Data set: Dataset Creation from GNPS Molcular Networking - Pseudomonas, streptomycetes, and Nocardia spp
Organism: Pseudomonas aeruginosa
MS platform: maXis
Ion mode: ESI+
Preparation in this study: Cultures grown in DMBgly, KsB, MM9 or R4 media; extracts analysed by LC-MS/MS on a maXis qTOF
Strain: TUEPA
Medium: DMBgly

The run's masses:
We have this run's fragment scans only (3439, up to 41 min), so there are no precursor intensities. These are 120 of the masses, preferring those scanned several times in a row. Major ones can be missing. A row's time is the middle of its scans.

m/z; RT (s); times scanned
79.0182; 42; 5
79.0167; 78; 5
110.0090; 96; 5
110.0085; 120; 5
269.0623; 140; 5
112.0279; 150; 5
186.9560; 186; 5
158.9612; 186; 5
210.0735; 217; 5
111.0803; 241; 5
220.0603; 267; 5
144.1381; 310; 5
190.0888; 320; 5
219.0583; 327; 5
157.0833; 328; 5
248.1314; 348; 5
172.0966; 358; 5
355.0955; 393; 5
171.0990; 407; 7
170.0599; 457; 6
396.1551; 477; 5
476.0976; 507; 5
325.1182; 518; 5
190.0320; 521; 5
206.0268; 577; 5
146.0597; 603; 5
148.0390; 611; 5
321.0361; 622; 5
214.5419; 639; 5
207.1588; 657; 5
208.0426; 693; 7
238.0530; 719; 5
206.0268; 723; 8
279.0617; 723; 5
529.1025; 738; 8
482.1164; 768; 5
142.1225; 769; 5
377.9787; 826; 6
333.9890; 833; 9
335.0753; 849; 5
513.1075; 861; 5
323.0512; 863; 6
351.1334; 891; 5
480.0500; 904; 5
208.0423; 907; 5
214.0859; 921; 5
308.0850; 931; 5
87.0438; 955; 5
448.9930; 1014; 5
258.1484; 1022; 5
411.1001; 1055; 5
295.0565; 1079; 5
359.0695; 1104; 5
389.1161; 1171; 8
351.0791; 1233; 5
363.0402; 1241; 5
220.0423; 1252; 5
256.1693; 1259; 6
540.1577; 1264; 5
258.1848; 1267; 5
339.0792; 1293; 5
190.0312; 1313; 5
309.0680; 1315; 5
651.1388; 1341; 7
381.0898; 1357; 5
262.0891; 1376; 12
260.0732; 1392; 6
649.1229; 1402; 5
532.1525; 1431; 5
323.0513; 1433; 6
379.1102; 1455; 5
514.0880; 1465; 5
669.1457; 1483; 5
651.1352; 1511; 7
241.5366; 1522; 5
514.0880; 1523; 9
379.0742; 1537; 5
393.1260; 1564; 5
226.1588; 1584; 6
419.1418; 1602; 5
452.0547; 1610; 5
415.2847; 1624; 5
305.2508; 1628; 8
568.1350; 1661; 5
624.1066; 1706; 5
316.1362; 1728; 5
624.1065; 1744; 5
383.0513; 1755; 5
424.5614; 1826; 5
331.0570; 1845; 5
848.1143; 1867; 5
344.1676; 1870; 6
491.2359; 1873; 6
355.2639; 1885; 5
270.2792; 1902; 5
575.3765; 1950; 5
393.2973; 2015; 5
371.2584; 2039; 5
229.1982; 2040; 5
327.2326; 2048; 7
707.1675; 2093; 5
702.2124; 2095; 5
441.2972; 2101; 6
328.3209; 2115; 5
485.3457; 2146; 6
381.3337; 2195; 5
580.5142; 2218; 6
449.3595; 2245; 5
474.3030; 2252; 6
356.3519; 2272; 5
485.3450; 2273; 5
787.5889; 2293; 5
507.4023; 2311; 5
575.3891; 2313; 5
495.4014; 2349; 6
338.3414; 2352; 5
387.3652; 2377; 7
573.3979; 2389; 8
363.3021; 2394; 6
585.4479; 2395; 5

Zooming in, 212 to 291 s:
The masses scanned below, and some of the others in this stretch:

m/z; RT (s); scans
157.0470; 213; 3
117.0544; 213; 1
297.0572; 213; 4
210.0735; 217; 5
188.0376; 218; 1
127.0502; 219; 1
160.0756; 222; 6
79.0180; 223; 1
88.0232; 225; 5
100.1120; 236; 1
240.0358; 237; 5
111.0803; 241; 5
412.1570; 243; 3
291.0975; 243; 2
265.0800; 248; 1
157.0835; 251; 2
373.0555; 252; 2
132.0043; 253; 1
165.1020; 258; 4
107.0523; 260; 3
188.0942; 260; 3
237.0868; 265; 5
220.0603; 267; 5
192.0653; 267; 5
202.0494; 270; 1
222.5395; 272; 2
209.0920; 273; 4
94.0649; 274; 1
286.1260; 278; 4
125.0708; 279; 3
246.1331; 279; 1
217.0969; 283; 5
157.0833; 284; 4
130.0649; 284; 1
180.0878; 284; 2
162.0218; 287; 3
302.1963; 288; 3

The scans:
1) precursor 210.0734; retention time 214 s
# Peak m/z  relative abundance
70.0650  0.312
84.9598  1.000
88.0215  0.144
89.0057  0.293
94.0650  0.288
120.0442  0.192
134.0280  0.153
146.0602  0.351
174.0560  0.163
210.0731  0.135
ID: Small ions: 94.0650 C6H8N+, 70.0650 C4H8N+.

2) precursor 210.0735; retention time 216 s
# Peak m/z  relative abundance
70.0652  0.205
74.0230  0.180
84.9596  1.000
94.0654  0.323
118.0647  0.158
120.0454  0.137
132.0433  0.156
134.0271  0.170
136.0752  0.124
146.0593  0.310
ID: Small ions: 94.0654 C6H8N+, 70.0652 C4H8N+.

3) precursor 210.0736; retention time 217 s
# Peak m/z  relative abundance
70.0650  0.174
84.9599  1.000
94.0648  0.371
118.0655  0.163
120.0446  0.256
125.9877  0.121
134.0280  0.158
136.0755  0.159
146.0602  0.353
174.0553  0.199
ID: Small ions: 94.0648 C6H8N+, 70.0650 C4H8N+.

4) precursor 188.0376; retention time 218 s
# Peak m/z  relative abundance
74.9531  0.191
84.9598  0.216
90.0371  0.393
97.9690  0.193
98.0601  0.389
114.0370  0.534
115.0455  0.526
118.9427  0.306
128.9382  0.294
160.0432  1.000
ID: Precursor loses CO to 160.0432, C2H2O3 to 114.0370. Ion formula probably C7H10NO3S+. Estimated probability 0.65.

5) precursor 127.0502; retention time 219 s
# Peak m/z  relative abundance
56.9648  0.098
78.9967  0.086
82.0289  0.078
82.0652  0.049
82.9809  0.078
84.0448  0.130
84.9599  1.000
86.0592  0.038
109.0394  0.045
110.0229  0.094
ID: Precursor loses HNCO to 84.0448. Likely formula C5H6N2O2 ([M+H]+, ion C5H7N2O2+). Much of the strong signal is not assigned to this ion.

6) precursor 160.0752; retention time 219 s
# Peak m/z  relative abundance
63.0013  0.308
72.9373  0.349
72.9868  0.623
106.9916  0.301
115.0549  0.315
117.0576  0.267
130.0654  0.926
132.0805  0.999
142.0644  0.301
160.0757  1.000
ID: Precursor loses H2O to 142.0644, CO to 132.0805, CH2O to 130.0654, CH3NO to 115.0549. The ion is C10H10NO+. This scan alone may not settle the call.

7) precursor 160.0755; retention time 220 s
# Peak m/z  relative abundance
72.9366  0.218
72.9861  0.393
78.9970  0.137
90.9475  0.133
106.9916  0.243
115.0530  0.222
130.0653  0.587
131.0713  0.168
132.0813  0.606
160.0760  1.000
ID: Precursor loses CO to 132.0813, CH2O to 130.0653. The ion is C10H10NO+.

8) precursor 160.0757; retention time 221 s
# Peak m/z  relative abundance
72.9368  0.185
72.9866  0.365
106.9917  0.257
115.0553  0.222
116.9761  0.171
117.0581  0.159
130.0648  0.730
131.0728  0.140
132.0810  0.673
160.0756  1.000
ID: Precursor loses CO to 132.0810, CH2O to 130.0648, CH3NO to 115.0553. The ion is C10H10NO+. This scan alone may not settle the call. Estimated probability 0.98.

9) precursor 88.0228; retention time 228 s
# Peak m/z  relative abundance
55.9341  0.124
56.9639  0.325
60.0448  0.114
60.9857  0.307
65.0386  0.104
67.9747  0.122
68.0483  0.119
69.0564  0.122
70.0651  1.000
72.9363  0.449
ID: No confident match or formula.

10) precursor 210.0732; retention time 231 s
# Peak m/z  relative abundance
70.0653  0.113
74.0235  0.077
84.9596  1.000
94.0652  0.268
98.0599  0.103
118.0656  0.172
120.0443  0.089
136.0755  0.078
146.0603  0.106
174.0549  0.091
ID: Small ions: 98.0599 C5H8NO+, 94.0652 C6H8N+, 74.0235 C2H4NO2+, 70.0653 C4H8N+.

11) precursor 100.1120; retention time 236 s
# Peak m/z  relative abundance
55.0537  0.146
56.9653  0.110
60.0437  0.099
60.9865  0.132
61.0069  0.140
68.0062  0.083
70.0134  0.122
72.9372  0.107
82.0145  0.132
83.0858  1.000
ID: The ion is C6H14N+. Estimated probability 1.00.

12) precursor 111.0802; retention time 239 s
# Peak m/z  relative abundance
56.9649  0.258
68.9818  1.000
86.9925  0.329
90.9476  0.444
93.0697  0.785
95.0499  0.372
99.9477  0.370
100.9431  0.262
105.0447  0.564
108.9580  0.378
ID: Precursor loses H2O to 93.0697. Ion formula probably C7H11O+. Much of the strong signal is not assigned to this ion.

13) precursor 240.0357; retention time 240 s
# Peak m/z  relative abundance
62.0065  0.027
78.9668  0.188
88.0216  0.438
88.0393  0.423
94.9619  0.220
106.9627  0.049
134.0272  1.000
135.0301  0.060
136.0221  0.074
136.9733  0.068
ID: Likely formula C7H13NO4S2 ([M+H]+, ion C7H14NO4S2+). Estimated probability 0.97. Class: Carboxylic acids and derivatives.

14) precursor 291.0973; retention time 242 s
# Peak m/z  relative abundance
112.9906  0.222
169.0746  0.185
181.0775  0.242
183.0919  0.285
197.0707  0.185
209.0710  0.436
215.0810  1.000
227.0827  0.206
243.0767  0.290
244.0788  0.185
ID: Precursor loses CH2O2 + H2O to 227.0827. Ion formula probably C14H15N2O5+. Estimated probability 0.58.

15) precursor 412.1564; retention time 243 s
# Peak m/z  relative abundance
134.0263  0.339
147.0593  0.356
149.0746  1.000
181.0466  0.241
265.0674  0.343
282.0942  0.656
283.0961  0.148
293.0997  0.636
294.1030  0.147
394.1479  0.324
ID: Precursor loses H2O to 394.1479. Tentative formulas, best first: C15H30N3O6S2+, score 0.08.

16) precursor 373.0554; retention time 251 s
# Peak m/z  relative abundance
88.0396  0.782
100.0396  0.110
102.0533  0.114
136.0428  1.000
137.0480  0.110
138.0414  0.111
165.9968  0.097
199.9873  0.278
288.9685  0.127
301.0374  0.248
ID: Small ions: 100.0396 C4H6NO2+, 88.0396 C3H6NO2+.

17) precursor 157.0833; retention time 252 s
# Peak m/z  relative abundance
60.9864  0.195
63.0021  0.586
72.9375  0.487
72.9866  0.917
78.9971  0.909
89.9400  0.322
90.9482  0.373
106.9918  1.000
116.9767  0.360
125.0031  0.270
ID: Ion formula probably C6H14NaO3+. This spectrum alone may not be enough to confirm it. Much of the strong signal is not assigned to this ion.

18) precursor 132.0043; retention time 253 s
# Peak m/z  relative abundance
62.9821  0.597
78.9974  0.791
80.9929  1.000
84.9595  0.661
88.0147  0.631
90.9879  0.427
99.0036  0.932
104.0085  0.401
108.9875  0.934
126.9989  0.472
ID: Precursor loses CO2 to 88.0147.

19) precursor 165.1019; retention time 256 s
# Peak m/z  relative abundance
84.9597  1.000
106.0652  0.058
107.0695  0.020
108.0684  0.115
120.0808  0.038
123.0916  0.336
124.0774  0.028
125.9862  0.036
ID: Precursor loses C2H2O to 123.0916. The ion is C9H13N2O+. Another ion of the same compound would help confirm this. Much of the strong signal is not assigned to this ion.

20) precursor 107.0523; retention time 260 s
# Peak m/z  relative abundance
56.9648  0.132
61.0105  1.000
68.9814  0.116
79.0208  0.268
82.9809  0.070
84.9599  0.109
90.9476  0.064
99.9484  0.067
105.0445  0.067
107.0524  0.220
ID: Precursor loses C2H4 to 79.0208, C2H6O to 61.0105. Likely formula C4H10OS ([M+H]+, ion C4H11OS+). Estimated probability 0.85.
Ranked candidates for C4H10OS [M+H]+:
  Diethyl sulfoxide, CCS(=O)CC 0.16
  none of these 0.84

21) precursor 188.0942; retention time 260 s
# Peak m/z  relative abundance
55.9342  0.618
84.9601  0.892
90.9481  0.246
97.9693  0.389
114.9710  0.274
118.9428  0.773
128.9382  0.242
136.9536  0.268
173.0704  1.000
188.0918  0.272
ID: No confident match or formula.

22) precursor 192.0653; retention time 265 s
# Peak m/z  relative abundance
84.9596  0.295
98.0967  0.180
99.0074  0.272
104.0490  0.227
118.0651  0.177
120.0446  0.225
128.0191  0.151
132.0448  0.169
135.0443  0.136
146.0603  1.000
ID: The ion is C10H10NO3+. Estimated probability 1.00.

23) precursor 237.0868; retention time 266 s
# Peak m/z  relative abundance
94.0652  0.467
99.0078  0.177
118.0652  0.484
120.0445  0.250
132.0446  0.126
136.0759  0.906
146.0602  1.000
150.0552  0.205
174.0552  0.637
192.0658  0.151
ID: Formylkynurenine, C11H12N2O4, [M+H]+, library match (level 2). SMILES NC(CC(=O)c1ccccc1NC=O)C(=O)O. (Organic oxygen compounds > Organooxygen compounds)

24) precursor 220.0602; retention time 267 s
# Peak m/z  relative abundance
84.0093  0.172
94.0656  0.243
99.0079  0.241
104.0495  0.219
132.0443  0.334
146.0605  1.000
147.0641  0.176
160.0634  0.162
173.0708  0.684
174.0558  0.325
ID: The ion is C11H10NO4+. Estimated probability 0.92.

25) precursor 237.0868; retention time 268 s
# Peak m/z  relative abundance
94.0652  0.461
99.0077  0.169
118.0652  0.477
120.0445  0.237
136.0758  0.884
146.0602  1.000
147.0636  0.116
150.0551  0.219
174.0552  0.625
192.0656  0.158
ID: Level 2: Formylkynurenine | C11H12N2O4 | [M+H]+ | NC(CC(=O)c1ccccc1NC=O)C(=O)O Stereochemistry is not determined. Compound class: Organooxygen compounds.

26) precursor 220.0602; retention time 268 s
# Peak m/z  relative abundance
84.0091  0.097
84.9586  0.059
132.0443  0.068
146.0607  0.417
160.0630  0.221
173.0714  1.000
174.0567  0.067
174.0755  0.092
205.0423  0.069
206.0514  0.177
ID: Precursor loses C2H2O3 to 146.0607. Ion formula probably C11H10NO4+. This scan alone may not settle the call. Much of the strong signal is not assigned to this ion.

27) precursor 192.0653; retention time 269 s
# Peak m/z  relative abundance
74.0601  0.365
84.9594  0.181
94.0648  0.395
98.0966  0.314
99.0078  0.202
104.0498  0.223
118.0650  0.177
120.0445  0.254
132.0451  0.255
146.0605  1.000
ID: The ion is C10H10NO3+. Estimated probability 1.00.

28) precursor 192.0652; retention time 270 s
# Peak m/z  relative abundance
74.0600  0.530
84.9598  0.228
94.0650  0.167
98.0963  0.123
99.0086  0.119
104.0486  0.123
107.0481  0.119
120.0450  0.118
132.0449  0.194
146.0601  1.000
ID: Precursor loses CH2O2 to 146.0601, C2H4O2 to 132.0449. [M+H]+ of C10H9NO3; best candidate, uncertain: (2-oxo-2,3-dihydro-1H-indol-3-yl)acetic acid, O=C(O)CC1C(O)=Nc2ccccc21. Estimated probability 0.57.
Ranked candidates for C10H9NO3 [M+H]+:
  (2-oxo-2,3-dihydro-1H-indol-3-yl)acetic acid, O=C(O)CC1C(O)=Nc2ccccc21 0.57
  2-(5-hydroxy-3H-indol-3-yl)acetic acid, O=C(O)CC1C=Nc2ccc(O)cc21 0.06
  none of these 0.37

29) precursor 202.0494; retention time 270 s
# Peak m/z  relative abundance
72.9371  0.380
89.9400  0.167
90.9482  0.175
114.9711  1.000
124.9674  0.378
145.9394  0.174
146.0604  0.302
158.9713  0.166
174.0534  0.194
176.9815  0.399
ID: The ion is C11H8NO3+. Another ion of the same compound would help confirm this. Much of the strong signal is not assigned to this ion.

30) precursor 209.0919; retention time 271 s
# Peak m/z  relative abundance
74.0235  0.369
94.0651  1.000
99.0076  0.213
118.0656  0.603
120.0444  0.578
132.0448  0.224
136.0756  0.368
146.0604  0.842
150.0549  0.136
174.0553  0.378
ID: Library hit: Kynurenine; C10H12N2O3; [M+H]+; Nc1ccccc1C(=O)CC(N)C(=O)O. Belongs to Organooxygen compounds.

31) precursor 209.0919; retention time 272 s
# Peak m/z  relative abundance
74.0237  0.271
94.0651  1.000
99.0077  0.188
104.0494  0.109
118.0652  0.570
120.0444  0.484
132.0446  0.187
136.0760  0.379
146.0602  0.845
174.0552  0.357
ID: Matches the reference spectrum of Kynurenine. Formula C10H12N2O3, ion [M+H]+, structure Nc1ccccc1C(=O)CC(N)C(=O)O. Belongs to Organic oxygen compounds / Organooxygen compounds.

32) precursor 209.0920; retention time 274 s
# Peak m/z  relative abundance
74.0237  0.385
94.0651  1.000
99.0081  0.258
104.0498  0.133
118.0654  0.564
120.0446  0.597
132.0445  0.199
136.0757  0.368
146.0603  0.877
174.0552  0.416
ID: Kynurenine, C10H12N2O3, [M+H]+, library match (level 2). SMILES Nc1ccccc1C(=O)CC(N)C(=O)O. (Organic oxygen compounds > Organooxygen compounds)

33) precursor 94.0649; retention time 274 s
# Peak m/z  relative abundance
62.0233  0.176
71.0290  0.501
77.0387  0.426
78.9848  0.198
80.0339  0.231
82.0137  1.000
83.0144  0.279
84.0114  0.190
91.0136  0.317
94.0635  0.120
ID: Precursor loses NH3 to 77.0387. The ion is C6H8N+. May be an in-source fragment. Much of the strong signal is not assigned to this ion.

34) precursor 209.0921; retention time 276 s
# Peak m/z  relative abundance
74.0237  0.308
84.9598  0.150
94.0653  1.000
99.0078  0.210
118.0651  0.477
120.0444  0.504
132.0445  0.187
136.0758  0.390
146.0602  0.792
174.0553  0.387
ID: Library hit: Kynurenine; C10H12N2O3; [M+H]+; Nc1ccccc1C(=O)CC(N)C(=O)O. No standard was run, so an isomer is possible. Compound class: Organic oxygen compounds > Organooxygen compounds.

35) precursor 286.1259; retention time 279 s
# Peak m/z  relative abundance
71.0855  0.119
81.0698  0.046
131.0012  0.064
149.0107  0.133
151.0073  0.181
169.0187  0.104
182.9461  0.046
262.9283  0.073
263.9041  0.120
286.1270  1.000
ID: Small ions: 81.0698 C6H9+, 71.0855 C5H11+.

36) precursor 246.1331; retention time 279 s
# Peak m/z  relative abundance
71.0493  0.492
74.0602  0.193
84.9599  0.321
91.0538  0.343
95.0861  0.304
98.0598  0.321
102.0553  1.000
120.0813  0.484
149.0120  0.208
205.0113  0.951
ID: Likely formula C11H19NO5 ([M+H]+, ion C11H20NO5+). Estimated probability 0.81. Class: Carboxylic acids and derivatives.

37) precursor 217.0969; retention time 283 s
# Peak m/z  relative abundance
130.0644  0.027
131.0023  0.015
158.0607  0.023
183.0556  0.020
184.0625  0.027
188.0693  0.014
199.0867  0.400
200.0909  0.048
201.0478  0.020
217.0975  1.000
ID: Likely formula C12H12N2O2 ([M+H]+, ion C12H13N2O2+). Estimated probability 0.91.

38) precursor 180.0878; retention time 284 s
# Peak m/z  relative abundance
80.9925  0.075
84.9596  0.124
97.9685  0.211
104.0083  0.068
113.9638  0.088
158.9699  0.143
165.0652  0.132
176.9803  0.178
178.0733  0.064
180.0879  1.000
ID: The ion is C7H10N5O+. This scan alone may not settle the call.

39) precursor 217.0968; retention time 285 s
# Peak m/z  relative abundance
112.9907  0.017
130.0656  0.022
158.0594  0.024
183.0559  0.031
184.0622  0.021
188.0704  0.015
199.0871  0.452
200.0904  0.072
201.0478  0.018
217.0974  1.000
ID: Likely formula C12H12N2O2 ([M+H]+, ion C12H13N2O2+). Estimated probability 0.91.

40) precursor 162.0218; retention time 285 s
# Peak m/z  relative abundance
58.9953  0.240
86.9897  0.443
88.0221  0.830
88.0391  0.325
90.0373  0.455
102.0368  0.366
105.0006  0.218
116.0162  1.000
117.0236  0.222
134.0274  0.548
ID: Likely formula C5H7NO3S ([M+H]+, ion C5H8NO3S+). Estimated probability 0.77.

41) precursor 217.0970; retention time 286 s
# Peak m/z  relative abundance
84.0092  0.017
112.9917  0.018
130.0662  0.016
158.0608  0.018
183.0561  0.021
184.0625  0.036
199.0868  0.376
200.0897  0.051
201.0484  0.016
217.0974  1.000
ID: Likely formula C12H12N2O2 ([M+H]+, ion C12H13N2O2+). Estimated probability 0.90.

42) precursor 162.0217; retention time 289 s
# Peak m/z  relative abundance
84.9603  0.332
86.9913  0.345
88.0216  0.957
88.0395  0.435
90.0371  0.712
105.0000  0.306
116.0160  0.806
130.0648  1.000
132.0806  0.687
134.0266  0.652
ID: Precursor loses CO to 134.0266, CH2O2 to 116.0160, C2H2O3 to 88.0216. Likely formula C5H7NO3S ([M+H]+, ion C5H8NO3S+). Estimated probability 0.78.

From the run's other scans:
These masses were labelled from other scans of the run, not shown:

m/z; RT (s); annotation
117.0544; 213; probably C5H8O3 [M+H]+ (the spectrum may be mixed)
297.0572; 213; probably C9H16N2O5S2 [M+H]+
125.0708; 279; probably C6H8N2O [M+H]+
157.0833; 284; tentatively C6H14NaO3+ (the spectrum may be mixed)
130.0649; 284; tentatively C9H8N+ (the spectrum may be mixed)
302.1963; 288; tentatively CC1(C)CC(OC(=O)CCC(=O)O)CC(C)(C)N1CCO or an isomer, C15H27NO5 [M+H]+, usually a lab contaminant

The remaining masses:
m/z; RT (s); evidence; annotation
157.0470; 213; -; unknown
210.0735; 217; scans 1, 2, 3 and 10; unknown
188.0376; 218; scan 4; tentatively C7H10NO3S+
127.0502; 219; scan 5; probably C5H6N2O2 [M+H]+ (the spectrum may be mixed)
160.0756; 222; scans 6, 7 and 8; probably C10H10NO+
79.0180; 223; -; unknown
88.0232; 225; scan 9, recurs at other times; unknown (perhaps background, or a peak's tail)
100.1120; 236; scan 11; C6H14N+
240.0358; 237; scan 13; probably C7H13NO4S2 [M+H]+
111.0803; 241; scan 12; tentatively C7H11O+ (the spectrum may be mixed)
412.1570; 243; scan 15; unknown
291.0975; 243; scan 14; tentatively C14H15N2O5+
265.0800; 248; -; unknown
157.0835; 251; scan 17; tentatively C6H14NaO3+ (the spectrum may be mixed)
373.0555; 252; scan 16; unknown
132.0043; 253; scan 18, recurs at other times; unknown (perhaps background, or a peak's tail)
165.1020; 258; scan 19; probably C9H13N2O+ (the spectrum may be mixed)
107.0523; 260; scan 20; probably C4H10OS [M+H]+
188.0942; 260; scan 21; unknown
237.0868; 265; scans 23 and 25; putatively Formylkynurenine, C11H12N2O4 [M+H]+
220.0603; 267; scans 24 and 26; C11H10NO4+
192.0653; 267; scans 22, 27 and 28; tentatively (2-oxo-2,3-dihydro-1H-indol-3-yl)acetic acid, C10H9NO3 [M+H]+
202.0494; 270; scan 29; probably C11H8NO3+ (the spectrum may be mixed)
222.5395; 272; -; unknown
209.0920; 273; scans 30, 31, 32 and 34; putatively Kynurenine, C10H12N2O3 [M+H]+
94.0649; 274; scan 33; probably C6H8N+ (the spectrum may be mixed)
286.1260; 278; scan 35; unknown
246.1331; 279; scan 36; probably C11H19NO5 [M+H]+
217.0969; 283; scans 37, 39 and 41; probably C12H12N2O2 [M+H]+
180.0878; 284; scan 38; probably C7H10N5O+
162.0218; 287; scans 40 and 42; probably C5H7NO3S [M+H]+